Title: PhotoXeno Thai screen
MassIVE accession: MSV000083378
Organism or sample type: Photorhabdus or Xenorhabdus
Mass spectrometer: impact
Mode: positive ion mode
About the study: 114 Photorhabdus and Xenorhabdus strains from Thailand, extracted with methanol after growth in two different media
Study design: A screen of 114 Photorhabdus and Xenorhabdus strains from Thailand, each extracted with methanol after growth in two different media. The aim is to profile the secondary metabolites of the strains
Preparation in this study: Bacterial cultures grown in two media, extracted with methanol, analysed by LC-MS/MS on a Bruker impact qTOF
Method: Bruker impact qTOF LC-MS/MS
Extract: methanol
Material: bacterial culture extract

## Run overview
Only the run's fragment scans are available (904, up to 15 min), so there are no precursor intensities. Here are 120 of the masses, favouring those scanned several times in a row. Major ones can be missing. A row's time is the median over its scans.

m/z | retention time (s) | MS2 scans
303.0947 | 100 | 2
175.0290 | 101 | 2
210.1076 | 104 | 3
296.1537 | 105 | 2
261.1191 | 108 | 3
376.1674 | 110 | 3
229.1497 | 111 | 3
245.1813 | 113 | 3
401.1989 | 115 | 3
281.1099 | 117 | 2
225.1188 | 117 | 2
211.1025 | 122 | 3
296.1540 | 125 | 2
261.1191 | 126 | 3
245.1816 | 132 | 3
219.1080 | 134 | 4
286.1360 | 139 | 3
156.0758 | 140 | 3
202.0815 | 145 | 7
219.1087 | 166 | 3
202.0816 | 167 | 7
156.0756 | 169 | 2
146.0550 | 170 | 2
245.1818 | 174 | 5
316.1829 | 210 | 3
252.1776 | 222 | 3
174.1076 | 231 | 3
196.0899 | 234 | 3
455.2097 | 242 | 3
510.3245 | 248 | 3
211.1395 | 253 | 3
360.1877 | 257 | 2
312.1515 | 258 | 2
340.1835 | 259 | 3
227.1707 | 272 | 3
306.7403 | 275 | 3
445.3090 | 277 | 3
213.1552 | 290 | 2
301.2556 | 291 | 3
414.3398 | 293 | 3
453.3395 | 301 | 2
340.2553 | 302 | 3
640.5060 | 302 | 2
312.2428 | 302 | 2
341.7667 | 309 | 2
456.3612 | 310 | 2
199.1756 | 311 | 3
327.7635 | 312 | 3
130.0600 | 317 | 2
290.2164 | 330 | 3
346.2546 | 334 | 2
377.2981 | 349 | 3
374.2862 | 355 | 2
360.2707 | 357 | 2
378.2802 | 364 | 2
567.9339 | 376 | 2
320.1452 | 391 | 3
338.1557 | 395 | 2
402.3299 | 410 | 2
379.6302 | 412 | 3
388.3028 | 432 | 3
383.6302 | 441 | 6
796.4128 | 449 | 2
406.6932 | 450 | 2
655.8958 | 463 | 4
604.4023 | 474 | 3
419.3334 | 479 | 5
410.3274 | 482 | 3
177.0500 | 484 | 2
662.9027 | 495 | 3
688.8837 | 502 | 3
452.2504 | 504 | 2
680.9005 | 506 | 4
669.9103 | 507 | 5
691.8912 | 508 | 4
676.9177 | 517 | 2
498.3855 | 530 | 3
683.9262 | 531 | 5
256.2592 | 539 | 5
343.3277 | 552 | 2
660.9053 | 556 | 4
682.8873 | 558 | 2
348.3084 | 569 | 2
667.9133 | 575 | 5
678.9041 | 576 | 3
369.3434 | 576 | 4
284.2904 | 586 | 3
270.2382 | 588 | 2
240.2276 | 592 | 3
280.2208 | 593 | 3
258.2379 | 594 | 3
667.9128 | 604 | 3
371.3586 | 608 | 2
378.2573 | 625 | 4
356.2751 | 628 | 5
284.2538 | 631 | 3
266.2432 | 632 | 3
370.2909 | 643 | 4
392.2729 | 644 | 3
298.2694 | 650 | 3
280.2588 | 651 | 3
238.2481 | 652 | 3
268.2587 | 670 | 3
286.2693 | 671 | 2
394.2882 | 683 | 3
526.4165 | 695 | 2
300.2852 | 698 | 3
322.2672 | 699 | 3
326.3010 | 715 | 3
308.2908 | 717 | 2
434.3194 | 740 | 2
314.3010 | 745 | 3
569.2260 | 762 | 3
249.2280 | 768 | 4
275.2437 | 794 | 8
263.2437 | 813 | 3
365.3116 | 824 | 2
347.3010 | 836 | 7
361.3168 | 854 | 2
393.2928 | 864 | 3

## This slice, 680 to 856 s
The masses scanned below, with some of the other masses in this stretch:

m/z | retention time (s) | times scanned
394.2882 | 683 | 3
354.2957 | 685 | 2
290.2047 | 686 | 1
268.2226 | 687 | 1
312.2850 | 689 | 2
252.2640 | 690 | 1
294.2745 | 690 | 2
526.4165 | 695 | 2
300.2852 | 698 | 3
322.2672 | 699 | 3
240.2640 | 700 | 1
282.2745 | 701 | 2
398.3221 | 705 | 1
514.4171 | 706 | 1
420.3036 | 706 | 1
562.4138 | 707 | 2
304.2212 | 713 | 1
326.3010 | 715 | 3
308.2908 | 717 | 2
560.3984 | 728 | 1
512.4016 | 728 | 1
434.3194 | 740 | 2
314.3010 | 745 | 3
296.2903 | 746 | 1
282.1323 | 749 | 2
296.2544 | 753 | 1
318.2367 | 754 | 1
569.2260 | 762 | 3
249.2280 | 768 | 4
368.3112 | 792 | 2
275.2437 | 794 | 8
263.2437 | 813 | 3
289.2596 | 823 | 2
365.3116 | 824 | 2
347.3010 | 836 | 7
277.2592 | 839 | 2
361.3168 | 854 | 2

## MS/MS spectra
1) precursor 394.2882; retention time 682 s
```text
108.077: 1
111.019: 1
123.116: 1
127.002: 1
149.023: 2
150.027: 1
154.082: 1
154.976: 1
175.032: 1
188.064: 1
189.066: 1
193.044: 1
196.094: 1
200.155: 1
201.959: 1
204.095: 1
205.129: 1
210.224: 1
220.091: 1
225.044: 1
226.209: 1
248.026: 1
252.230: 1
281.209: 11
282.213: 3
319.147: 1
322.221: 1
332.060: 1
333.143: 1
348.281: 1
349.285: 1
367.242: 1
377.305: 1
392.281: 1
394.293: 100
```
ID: C21H41NNaO4+; most likely C21H41NO4 as [M+Na]+. No structure assigned. This scan alone may not settle the call. Estimated probability 0.83.
Assigned peaks: 108.077 = C5H11NNa+ | 123.116 = C9H15+ | 154.082 = C6H13NNaO2+ | 348.281 = C20H39NNaO2+ loss of CH2O2 | 394.293 = C21H41NNaO4+ (precursor)
Possible structures for C21H41NO4 [M+Na]+ (probability): CCCCCCCCCCCCC(O)CC(=O)NC(CC(C)C)C(=O)O (in silico), p=0.13 | none of these, p=0.87

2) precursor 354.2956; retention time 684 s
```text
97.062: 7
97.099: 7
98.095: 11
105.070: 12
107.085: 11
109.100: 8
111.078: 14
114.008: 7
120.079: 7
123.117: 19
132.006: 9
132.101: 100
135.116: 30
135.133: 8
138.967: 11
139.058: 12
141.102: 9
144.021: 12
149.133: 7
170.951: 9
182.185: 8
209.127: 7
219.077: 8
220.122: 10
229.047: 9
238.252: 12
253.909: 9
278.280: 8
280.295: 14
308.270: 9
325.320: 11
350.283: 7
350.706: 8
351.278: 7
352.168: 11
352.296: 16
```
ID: Best ion formula, uncertain: C21H40NO3+. This scan alone may not settle the call. Estimated probability 0.72.
Assigned peaks: 97.062 = C6H9O+ | 97.099 = C7H13+ | 98.095 = C6H12N+ | 105.070 = C8H9+ | 107.085 = C8H11+ | 109.100 = C8H13+ | 111.078 = C7H11O+ | 120.079 = C8H10N+ | 123.117 = C9H15+ | 132.101 = C6H14NO2+ | 135.116 = C10H15+ | 149.133 = C11H17+ | 238.252 = C16H32N+ loss of C5H8O3 | 278.280 = C19H36N+ loss of C2H4O3 | 280.295 = C19H38N+ loss of C2H2O3

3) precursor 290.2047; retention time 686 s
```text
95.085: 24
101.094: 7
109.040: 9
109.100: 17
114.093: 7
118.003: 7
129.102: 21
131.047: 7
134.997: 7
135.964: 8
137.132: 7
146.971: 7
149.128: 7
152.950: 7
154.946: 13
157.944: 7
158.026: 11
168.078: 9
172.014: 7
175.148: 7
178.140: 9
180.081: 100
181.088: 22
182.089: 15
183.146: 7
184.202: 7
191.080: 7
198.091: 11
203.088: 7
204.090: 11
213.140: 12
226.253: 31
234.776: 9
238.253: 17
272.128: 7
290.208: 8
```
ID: Best ion formula, uncertain: C16H29NNaO2+. This ion alone may not settle the call. Much of the strong signal is not assigned to this ion.

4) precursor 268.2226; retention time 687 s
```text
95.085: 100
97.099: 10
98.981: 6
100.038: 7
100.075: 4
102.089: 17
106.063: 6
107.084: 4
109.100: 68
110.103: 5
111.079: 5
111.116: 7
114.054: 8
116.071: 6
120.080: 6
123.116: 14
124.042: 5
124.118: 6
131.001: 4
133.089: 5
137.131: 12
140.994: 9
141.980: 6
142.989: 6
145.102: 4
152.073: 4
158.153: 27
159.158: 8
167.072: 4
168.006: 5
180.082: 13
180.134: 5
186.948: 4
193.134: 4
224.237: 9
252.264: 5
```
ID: Best ion formula, uncertain: C16H30NO2+. This scan alone may not settle the call. Estimated probability 0.70.
Assigned peaks: 95.085 = C7H11+ loss of C9H19NO2 | 97.099 = C7H13+ loss of C9H17NO2 | 100.038 = C4H6NO2+ loss of C12H24 | 102.089 = C5H12NO+ loss of C11H18O | 106.063 = C7H8N+ | 107.084 = C8H11+ loss of C8H19NO2 | 109.100 = C8H13+ loss of C8H17NO2 | 111.079 = C7H11O+ loss of C9H19NO | 111.116 = C8H15+ loss of C8H15NO2 | 114.054 = C5H8NO2+ loss of C11H22 | 116.071 = C5H10NO2+ loss of C11H20 | 120.080 = C8H10N+ | 123.116 = C9H15+ loss of C7H15NO2 | 137.131 = C10H17+ loss of C6H13NO2 | 158.153 = C9H20NO+ loss of C7H10O | 224.237 = C15H30N+ loss of CO2

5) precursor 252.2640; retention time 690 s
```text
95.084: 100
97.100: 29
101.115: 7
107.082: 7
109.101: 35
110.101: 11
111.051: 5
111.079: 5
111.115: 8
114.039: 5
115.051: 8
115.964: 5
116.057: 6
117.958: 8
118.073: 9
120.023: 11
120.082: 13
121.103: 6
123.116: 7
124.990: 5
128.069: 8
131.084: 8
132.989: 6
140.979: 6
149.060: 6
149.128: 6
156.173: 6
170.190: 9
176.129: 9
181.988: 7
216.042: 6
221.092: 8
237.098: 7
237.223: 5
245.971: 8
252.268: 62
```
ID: Best ion formula, uncertain: C17H34N+. This scan alone may not settle the call. Estimated probability 0.79.
Assigned peaks: 95.084 = C7H11+ loss of C10H23N | 97.100 = C7H13+ loss of C10H21N | 109.101 = C8H13+ loss of C9H21N | 111.115 = C8H15+ loss of C9H19N | 123.116 = C9H15+ loss of C8H19N | 156.173 = C10H22N+ loss of C7H12 | 170.190 = C11H24N+ loss of C6H10 | 252.268 = C17H34N+ (precursor)

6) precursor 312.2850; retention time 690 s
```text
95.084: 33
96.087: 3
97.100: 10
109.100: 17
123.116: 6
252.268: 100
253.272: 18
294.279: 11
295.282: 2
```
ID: Best ion formula, uncertain: C19H38NO2+. This scan alone may not settle the call. Estimated probability 0.63.
Assigned peaks: 95.084 = C7H11+ | 97.100 = C7H13+ | 109.100 = C8H13+ | 123.116 = C9H15+ loss of C10H23NO2 | 252.268 = C17H34N+ loss of C2H4O2 | 294.279 = C19H36NO+ loss of H2O

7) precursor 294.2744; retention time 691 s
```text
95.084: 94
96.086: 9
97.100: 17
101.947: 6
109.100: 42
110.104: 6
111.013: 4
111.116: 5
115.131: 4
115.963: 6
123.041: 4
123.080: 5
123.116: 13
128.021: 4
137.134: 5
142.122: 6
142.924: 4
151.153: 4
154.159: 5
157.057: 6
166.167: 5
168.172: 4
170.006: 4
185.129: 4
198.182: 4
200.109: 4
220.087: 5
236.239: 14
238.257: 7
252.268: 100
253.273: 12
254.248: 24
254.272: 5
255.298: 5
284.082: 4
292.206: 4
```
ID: By mass alone: 97.100 C7H13+. Ranked ion formulas (unconfirmed): C19H36NO+, score 0.37.

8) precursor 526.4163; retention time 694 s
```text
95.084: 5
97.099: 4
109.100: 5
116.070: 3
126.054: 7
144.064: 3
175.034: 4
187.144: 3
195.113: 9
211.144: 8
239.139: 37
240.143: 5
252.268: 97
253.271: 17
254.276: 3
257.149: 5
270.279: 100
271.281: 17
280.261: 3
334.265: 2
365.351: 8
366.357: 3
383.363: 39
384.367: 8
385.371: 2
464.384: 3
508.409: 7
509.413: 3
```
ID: Ranked ion formulas (unconfirmed): C29H56N3O5+, score 0.30.

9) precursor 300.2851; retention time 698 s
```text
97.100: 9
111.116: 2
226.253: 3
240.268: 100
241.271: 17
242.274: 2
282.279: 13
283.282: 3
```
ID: Best ion formula, uncertain: C18H38NO2+. This scan alone may not settle the call. Estimated probability 0.74.
Assigned peaks: 97.100 = C7H13+ | 240.268 = C16H34N+ loss of C2H4O2 | 282.279 = C18H36NO+ loss of H2O

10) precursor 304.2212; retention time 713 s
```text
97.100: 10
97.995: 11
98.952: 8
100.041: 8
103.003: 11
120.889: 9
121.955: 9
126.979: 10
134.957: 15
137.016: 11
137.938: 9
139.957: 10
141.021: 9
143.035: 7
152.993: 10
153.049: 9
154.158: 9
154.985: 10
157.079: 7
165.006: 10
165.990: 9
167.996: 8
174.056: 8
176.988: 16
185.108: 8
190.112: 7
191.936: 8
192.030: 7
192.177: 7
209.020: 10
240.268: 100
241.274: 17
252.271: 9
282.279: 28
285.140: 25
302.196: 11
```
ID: By mass alone: 154.158 C10H20N+, 97.100 C7H13+.

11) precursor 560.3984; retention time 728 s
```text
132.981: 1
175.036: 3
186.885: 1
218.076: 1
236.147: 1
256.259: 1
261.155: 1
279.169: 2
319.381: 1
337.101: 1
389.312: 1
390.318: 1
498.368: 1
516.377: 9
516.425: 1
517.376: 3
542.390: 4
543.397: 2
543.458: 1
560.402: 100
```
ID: Mass differences fit H2O to 542.390. Ranked ion formulas (unconfirmed): C32H54N3O5+, score 0.20.

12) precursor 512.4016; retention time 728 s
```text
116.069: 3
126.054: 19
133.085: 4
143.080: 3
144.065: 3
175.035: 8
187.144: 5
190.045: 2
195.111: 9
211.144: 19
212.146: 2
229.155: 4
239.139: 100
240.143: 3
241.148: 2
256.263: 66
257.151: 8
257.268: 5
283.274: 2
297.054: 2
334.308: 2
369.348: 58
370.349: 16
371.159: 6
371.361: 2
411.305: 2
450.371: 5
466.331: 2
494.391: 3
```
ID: Best ion formula, uncertain: C28H54N3O5+. Estimated probability 0.51.
Assigned peaks: 126.054 = C6H8NO2+ | 175.035 = C5H7N2O5+ | 187.144 = C9H19N2O2+ | 195.111 = C10H15N2O2+ | 211.144 = C11H19N2O2+ | 239.139 = C12H19N2O3+ | 256.263 = C16H34NO+ | 257.151 = C17H21O2+ | 450.371 = C26H48N3O3+ loss of C2H6O2

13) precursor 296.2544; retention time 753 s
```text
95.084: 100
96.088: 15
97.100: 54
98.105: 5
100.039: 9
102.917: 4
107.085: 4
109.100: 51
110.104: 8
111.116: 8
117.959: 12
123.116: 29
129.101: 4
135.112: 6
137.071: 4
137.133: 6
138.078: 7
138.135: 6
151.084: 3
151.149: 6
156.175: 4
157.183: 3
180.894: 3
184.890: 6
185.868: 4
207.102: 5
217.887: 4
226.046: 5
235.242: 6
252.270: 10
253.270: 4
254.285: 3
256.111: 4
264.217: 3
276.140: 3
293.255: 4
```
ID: Best ion formula, uncertain: C18H34NO2+. Estimated probability 0.68.
Assigned peaks: 95.084 = C7H11+ | 97.100 = C7H13+ loss of C11H21NO2 | 100.039 = C4H6NO2+ loss of C14H28 | 109.100 = C8H13+ loss of C10H21NO2 | 111.116 = C8H15+ loss of C10H19NO2 | 123.116 = C9H15+ loss of C9H19NO2 | 137.133 = C10H17+ loss of C8H17NO2 | 151.149 = C11H19+ loss of C7H15NO2 | 235.242 = C17H31+ loss of CH3NO2 | 252.270 = C17H34N+ loss of CO2

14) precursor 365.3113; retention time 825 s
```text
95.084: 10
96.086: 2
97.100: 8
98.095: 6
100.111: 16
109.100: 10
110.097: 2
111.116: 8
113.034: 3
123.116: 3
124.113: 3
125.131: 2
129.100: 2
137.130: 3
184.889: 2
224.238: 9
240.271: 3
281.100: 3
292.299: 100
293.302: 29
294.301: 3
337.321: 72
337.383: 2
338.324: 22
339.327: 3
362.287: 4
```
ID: By mass alone: 111.116 C8H15+, 100.111 C6H14N+, 98.095 C6H12N+, 97.100 C7H13+. Ranked ion formulas (unconfirmed): C22H41N2O2+, score 0.17.

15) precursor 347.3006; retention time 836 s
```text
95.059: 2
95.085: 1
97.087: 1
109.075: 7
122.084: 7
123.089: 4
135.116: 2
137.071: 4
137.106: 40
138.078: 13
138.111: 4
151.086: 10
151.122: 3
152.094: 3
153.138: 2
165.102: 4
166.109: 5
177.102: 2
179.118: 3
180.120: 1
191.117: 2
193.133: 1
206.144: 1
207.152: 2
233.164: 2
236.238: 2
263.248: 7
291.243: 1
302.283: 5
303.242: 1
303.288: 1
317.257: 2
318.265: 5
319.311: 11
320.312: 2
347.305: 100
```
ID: Ranked ion formulas (unconfirmed): C22H39N2O+, score 0.12.

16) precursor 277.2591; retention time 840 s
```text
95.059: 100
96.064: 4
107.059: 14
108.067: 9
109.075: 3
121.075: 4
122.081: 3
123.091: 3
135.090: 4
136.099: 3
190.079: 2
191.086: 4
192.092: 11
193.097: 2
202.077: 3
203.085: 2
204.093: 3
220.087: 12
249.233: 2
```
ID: Ranked ion formulas (unconfirmed): C18H33N2+, score 0.12.

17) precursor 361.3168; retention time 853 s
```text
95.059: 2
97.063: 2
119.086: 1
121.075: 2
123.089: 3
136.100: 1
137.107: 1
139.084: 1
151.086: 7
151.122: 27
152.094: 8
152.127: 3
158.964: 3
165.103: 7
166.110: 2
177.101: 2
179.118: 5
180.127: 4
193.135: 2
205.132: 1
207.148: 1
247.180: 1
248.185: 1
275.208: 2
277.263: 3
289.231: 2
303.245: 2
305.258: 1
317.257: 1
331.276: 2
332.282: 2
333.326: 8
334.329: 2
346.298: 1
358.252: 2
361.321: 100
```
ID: Ranked ion formulas (unconfirmed): C23H41N2O+, score 0.16.

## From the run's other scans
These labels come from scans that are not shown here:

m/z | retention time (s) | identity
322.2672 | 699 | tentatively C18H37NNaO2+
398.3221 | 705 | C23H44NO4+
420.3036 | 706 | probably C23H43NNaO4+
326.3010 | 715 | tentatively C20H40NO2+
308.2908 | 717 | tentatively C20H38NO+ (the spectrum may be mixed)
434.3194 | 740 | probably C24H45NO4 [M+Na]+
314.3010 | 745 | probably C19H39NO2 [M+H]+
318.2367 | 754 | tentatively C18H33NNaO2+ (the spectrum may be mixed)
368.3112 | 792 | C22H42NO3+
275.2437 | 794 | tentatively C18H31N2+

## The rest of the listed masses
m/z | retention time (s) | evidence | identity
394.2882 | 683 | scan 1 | probably C21H41NO4 [M+Na]+
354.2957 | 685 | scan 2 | tentatively C21H40NO3+
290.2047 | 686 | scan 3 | tentatively C16H29NNaO2+ (the spectrum may be mixed)
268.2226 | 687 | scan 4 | tentatively C16H30NO2+
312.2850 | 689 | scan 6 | tentatively C19H38NO2+
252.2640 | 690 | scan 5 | tentatively C17H34N+
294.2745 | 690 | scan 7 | unlabelled
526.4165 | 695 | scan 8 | unlabelled
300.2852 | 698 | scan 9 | tentatively C18H38NO2+
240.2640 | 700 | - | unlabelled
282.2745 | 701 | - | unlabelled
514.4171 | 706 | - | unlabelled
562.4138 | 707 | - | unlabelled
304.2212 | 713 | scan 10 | unlabelled
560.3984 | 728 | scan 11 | unlabelled
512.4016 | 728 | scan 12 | tentatively C28H54N3O5+
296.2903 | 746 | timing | probably [M+H-H2O]+ of the molecule that gives 314.3010 (C19H39NO2)
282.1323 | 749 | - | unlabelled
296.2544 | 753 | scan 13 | tentatively C18H34NO2+
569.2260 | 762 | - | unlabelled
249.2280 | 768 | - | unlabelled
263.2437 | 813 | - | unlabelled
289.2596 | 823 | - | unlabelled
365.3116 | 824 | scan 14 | unlabelled
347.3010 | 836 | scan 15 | unlabelled
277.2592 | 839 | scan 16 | unlabelled
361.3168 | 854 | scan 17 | unlabelled

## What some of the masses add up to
- At 745 s, 2 masses probably come from one molecule, C19H39NO2: 314.3010 [M+H]+ and 296.2903 [M+H-H2O]+.